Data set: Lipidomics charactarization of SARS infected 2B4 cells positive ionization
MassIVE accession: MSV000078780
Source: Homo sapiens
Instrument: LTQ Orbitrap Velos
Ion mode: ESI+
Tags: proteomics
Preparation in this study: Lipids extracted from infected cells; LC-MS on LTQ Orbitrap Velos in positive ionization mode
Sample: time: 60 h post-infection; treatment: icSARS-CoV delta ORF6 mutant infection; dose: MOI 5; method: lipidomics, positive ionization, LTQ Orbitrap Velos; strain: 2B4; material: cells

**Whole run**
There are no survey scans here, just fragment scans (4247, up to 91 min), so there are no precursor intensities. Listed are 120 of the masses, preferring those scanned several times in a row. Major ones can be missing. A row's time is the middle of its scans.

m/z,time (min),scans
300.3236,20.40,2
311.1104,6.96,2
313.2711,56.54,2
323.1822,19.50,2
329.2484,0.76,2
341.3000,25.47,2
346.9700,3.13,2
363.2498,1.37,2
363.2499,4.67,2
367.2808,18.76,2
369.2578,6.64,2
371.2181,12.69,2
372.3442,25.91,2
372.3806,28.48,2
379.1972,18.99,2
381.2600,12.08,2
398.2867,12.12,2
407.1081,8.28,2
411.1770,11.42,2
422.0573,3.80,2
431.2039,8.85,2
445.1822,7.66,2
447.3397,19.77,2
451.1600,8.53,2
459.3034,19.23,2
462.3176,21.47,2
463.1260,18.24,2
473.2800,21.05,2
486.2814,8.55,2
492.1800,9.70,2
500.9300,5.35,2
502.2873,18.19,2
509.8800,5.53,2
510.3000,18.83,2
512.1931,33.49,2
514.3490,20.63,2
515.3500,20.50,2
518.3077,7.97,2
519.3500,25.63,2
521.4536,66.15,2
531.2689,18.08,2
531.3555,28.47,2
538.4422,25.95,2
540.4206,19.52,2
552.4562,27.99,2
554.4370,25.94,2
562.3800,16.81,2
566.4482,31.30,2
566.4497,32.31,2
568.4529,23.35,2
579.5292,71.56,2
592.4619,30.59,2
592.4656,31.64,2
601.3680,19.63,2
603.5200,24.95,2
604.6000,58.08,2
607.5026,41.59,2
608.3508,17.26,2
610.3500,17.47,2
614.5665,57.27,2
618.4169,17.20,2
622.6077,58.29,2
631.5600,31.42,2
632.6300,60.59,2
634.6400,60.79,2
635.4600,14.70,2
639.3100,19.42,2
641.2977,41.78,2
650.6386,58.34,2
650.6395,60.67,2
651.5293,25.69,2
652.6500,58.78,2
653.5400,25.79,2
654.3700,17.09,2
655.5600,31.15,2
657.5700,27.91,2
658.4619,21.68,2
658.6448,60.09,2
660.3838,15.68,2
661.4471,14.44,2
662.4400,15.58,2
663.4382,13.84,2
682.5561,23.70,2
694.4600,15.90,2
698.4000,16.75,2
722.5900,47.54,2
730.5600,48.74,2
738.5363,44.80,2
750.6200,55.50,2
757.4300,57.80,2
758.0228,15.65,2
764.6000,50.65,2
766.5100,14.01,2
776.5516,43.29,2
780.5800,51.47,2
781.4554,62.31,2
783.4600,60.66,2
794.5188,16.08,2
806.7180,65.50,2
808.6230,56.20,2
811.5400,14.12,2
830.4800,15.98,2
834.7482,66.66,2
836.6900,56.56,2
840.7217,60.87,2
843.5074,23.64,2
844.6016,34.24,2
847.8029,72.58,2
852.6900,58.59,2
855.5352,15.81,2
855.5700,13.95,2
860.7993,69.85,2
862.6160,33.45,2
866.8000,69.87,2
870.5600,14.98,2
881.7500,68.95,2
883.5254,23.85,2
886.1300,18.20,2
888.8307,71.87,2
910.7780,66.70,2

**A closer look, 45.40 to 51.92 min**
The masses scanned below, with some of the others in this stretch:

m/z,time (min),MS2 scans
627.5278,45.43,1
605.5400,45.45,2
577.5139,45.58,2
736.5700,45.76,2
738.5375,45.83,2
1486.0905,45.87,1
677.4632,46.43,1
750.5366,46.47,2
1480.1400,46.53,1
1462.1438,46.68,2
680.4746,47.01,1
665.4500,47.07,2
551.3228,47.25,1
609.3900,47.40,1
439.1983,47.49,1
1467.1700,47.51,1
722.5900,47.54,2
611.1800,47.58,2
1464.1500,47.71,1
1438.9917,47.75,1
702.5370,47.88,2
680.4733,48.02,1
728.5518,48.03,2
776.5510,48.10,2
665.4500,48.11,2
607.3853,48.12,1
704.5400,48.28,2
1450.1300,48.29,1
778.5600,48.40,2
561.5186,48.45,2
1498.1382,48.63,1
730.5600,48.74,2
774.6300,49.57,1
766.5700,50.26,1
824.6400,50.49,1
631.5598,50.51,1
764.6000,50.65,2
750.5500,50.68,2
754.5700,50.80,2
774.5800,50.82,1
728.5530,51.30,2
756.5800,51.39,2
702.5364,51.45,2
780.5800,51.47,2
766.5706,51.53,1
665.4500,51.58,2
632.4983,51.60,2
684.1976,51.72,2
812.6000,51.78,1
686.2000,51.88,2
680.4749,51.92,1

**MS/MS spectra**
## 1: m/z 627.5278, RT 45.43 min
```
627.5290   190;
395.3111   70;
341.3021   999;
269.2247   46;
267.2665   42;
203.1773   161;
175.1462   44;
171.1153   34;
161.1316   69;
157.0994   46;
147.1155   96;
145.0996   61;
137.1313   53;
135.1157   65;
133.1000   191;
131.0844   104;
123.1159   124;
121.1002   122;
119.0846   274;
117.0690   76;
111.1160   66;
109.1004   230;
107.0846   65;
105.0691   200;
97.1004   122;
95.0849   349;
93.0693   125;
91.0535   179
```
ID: Likely formula C41H72O5 ([M+H-H2O]+, ion C41H71O4+). Class: Glycerolipids.
Fragment ions:
  91.0535 = C7H7+
  93.0693 = C7H9+
  95.0849 = C7H11+
  97.1004 = C7H13+
  105.0691 = C8H9+
  107.0846 = C8H11+
  109.1004 = C8H13+
  111.1160 = C8H15+
  117.0690 = C9H9+
  119.0846 = C9H11+
  121.1002 = C9H13+
  123.1159 = C9H15+
  131.0844 = C10H11+
  133.1000 = C10H13+
  135.1157 = C10H15+
  137.1313 = C10H17+
  145.0996 = C11H13+
  147.1155 = C11H15+
  157.0994 = C12H13+
  161.1316 = C12H17+
  175.1462 = C13H19+
  203.1773 = C15H23+
  267.2665 = C18H35O+
  269.2247 = C20H29+
  341.3021 = C21H41O3+
  395.3111 = C24H43O4+
  627.5290 = C41H71O4+ precursor

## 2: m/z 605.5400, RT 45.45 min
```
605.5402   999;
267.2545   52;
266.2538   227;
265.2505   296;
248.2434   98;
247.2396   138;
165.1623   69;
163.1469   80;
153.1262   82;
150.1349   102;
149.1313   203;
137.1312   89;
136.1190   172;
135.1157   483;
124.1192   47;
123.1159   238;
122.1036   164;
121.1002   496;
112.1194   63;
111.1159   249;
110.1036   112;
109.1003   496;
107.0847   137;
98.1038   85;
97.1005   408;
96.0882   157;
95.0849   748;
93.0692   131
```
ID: By mass alone: 165.1623 C12H21+, 163.1469 C12H19+, 153.1262 C10H17O+, 149.1313 C11H17+, 137.1312 C10H17+, 135.1157 C10H15+, 123.1159 C9H15+, 121.1002 C9H13+, 111.1159 C8H15+, 109.1003 C8H13+, 107.0847 C8H11+, 97.1005 C7H13+, 95.0849 C7H11+, 93.0692 C7H9+. Formula: undetermined. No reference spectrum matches.

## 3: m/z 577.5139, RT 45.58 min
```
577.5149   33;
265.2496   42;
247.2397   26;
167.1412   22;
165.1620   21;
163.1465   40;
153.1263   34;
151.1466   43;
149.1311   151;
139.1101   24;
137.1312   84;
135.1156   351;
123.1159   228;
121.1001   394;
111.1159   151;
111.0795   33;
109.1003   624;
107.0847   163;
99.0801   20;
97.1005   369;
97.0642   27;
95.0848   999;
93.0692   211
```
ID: Ion formula C37H69O4+; adduct and structure open.
Fragment ions:
  93.0692 = C7H9+
  95.0848 = C7H11+
  97.1005 = C7H13+
  107.0847 = C8H11+
  109.1003 = C8H13+
  111.1159 = C8H15+
  121.1001 = C9H13+
  123.1159 = C9H15+
  135.1156 = C10H15+
  137.1312 = C10H17+
  149.1311 = C11H17+
  151.1466 = C11H19+
  163.1465 = C12H19+
  265.2496 = C18H33O+
  577.5149 = C37H69O4+ precursor

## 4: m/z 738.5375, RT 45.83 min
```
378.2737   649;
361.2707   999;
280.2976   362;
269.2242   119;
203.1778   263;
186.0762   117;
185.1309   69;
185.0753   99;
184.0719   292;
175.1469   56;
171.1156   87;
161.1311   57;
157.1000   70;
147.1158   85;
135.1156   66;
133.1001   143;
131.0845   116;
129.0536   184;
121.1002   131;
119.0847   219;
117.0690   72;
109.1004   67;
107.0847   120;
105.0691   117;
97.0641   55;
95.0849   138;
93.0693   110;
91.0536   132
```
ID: Ion formula C42H77NO7P+; adduct and structure open.
Fragment ions:
  91.0536 = C7H7+
  93.0693 = C7H9+
  95.0849 = C7H11+
  97.0641 = C6H9O+
  105.0691 = C8H9+
  107.0847 = C8H11+
  109.1004 = C8H13+
  117.0690 = C9H9+
  119.0847 = C9H11+
  121.1002 = C9H13+
  129.0536 = C6H9O3+
  131.0845 = C10H11+
  133.1001 = C10H13+
  135.1156 = C10H15+
  147.1158 = C11H15+
  157.1000 = C12H13+
  161.1311 = C12H17+
  171.1156 = C13H15+
  175.1469 = C13H19+
  184.0719 = C5H15NO4P+
  185.1309 = C14H17+
  203.1778 = C15H23+
  269.2242 = C20H29+
  280.2976 = C19H38N+
  361.2707 = C23H37O3+
  378.2737 = C19H41NO4P+

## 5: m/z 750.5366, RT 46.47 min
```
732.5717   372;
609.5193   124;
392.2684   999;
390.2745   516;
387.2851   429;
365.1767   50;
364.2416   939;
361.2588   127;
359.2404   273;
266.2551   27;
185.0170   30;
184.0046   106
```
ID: Likely formula C43H76NO7P ([M+H]+, ion C43H77NO7P+). Class: Glycerophospholipids.
Fragment ions:
  361.2588 = C22H35NO3+•
  387.2851 = C25H39O3+
  609.5193 = C41H69O3+

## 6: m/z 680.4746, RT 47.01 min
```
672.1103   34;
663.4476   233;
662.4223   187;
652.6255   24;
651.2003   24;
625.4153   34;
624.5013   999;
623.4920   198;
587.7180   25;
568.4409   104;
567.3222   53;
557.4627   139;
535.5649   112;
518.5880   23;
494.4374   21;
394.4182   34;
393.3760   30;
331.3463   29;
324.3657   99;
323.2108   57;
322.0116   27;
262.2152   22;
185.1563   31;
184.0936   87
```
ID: Tentative composition C42H67NO4P+. Another ion of the same compound would help confirm this.

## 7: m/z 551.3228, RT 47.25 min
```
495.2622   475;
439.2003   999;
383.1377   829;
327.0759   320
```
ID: Tentatively bis(2,4-ditert-butylphenyl) phenyl phosphate, CC(C)(C)c1ccc(OP(=O)(Oc2ccccc2)Oc2ccc(C(C)(C)C)cc2C(C)(C)C)c(C(C)(C)C)c1 or a related isomer (C34H47O4P, [M+H]+).
Fragment ions:
  327.0759 = C18H16O4P+
  383.1377 = C22H24O4P+
  439.2003 = C26H32O4P+
  495.2622 = C30H40O4P+
Chance of each structure for C34H47O4P [M+H]+:
  bis(2,4-ditert-butylphenyl) phenyl phosphate, CC(C)(C)c1ccc(OP(=O)(Oc2ccccc2)Oc2ccc(C(C)(C)C)cc2C(C)(C)C)c(C(C)(C)C)c1: 0.34
  something else: 0.66

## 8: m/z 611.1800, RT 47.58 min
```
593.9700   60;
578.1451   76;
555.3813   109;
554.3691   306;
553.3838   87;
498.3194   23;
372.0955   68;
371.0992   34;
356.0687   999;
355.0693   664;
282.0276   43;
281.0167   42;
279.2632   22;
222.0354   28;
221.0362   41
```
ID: Likely siloxane background ion. A better scan would help confirm this.

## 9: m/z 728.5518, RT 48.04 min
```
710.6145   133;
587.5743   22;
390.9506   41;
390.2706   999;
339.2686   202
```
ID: Ion formula C41H79NO7P+; adduct and structure open. A better scan would help confirm this.

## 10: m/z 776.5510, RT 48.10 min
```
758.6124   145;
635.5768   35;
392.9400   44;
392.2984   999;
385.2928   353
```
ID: Tentative composition C45H79NO7P+.

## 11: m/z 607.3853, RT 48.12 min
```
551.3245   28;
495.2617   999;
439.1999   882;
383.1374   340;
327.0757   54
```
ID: Likely formula C38H55O4P ([M+H]+, ion C38H56O4P+).
Fragment ions:
  327.0757 = C18H16O4P+
  383.1374 = C22H24O4P+
  439.1999 = C26H32O4P+
  495.2617 = C30H40O4P+
Chance of each structure for C38H55O4P [M+H]+:
  CC(C)(C)c1ccc(OP(=O)(Oc2ccc(C(C)(C)C)cc2C(C)(C)C)Oc2ccc(C(C)(C)C)cc2C(C)(C)C)cc1 (in silico): 0.16
  (2-tert-butylphenyl) bis(2,4-ditert-butylphenyl) phosphate, CC(C)(C)c1ccc(OP(=O)(Oc2ccccc2C(C)(C)C)Oc2ccc(C(C)(C)C)cc2C(C)(C)C)c(C(C)(C)C)c1: 0.04
  something else: 0.80

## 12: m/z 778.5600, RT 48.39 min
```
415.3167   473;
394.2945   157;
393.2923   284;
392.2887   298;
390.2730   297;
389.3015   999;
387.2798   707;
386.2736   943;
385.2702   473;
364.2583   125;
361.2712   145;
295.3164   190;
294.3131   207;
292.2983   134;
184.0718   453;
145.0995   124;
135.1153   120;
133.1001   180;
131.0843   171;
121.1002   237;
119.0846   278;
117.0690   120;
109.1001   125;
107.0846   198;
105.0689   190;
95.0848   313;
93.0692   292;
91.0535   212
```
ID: By mass alone: 145.0995 C11H13+, 135.1153 C10H15+, 133.1001 C10H13+, 131.0843 C10H11+, 121.1002 C9H13+, 119.0846 C9H11+, 117.0690 C9H9+, 109.1001 C8H13+, 107.0846 C8H11+, 105.0689 C8H9+, 95.0848 C7H11+, 93.0692 C7H9+, 91.0535 C7H7+. Possible markers: 91.0535 (benzyl or tropylium). Formula: undetermined. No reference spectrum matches.

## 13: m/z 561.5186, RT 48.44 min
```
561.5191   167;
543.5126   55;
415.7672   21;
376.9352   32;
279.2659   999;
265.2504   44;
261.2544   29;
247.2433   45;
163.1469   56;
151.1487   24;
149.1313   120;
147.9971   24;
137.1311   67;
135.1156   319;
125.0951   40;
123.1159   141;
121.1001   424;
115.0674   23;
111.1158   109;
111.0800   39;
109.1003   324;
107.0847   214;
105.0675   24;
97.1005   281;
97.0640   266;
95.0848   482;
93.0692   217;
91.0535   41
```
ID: Likely formula C37H68O3 ([M+H]+, ion C37H69O3+).
Fragment ions:
  91.0535 = C7H7+
  93.0692 = C7H9+
  95.0848 = C7H11+
  97.0640 = C6H9O+
  97.1005 = C7H13+
  107.0847 = C8H11+
  109.1003 = C8H13+
  111.1158 = C8H15+
  121.1001 = C9H13+
  123.1159 = C9H15+
  125.0951 = C8H13O+
  135.1156 = C10H15+
  137.1311 = C10H17+
  149.1313 = C11H17+
  163.1469 = C12H19+
  265.2504 = C18H33O+
  279.2659 = C19H35O+
  561.5191 = C37H69O3+ precursor

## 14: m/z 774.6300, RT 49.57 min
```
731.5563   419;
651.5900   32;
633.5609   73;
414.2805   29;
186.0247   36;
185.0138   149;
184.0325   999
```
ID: Tentative composition C44H89NO7P+.

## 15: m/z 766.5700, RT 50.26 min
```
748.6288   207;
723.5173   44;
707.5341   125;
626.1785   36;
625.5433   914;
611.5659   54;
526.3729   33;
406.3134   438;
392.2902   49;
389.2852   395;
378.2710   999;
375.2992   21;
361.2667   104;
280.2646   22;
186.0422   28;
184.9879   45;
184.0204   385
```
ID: Tentative composition C44H81NO7P+.

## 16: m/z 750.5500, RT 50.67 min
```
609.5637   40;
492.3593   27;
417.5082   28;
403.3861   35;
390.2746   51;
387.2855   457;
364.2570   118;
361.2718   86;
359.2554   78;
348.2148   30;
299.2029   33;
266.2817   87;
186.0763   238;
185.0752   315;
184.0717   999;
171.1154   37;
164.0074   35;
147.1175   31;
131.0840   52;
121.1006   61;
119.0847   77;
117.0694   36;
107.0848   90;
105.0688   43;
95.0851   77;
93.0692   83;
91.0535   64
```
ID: By mass alone: 131.0840 C10H11+, 121.1006 C9H13+, 119.0847 C9H11+, 107.0848 C8H11+, 95.0851 C7H11+, 93.0692 C7H9+, 91.0535 C7H7+. Formula: undetermined. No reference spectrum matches.

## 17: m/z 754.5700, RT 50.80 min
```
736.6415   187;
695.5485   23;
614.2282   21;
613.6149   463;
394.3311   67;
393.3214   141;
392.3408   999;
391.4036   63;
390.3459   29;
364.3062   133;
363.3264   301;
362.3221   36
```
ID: Ion formula C43H81NO7P+; adduct and structure open. A better scan would help confirm this.
Fragment ions:
  393.3214 = C24H43NO3+•

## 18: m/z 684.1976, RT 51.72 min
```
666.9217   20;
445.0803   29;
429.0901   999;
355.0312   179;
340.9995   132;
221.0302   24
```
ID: Likely siloxane background ion. A better scan would help confirm this.

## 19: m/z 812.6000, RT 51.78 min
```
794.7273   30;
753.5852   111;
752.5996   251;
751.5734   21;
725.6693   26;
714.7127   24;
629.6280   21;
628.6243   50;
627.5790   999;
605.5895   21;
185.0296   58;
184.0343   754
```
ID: Tentative composition C46H85NO8P+. The selected precursor is its M+2 isotope peak.

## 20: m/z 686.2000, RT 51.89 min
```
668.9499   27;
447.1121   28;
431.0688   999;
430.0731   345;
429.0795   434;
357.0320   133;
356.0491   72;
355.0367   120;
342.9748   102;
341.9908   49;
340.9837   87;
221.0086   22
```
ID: Candidate ion formulas, none certain: C31H37NNaO15+ 0.31. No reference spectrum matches.

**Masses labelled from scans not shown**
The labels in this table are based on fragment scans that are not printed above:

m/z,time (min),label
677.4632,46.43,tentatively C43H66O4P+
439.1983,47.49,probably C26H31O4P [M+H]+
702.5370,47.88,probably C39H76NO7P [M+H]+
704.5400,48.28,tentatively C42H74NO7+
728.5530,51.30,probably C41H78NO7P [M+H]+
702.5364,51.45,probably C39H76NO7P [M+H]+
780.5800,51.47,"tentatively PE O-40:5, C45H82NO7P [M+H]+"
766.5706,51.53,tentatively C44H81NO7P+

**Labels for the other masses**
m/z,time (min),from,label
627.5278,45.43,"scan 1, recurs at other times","probably C41H72O5 [M+H-H2O]+ (perhaps background, or a peak's tail)"
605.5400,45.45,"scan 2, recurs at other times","unlabelled (perhaps background, or a peak's tail)"
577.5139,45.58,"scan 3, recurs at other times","C37H69O4+ (perhaps background, or a peak's tail)"
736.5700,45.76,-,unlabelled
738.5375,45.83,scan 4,C42H77NO7P+
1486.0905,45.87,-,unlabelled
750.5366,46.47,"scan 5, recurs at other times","probably C43H76NO7P [M+H]+ (perhaps background, or a peak's tail)"
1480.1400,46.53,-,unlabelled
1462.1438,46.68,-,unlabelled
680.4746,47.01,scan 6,tentatively C42H67NO4P+
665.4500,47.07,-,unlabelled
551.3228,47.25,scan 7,"tentatively bis(2,4-ditert-butylphenyl) phenyl phosphate or an isomer, C34H47O4P [M+H]+, usually a lab contaminant"
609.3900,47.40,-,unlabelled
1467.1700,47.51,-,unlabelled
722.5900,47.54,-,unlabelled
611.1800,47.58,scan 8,probably a siloxane background ion
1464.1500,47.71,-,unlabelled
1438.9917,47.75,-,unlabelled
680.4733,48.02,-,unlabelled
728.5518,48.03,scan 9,probably C41H79NO7P+
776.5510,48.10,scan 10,tentatively C45H79NO7P+
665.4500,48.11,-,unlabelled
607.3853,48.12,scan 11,probably C38H55O4P [M+H]+
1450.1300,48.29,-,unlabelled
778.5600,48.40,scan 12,unlabelled
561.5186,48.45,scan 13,probably C37H68O3 [M+H]+
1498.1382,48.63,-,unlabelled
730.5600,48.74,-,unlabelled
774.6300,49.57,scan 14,tentatively C44H89NO7P+
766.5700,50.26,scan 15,tentatively C44H81NO7P+
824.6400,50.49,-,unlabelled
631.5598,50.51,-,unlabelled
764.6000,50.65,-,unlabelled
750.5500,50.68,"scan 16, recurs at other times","unlabelled (perhaps background, or a peak's tail)"
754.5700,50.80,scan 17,probably C43H81NO7P+
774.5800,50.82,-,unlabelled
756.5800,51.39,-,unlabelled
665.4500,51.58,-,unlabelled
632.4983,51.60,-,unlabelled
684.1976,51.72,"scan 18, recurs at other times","probably a siloxane background ion (perhaps background, or a peak's tail)"
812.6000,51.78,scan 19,perhaps an isotope peak of C46H85NO8P+
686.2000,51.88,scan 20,unlabelled
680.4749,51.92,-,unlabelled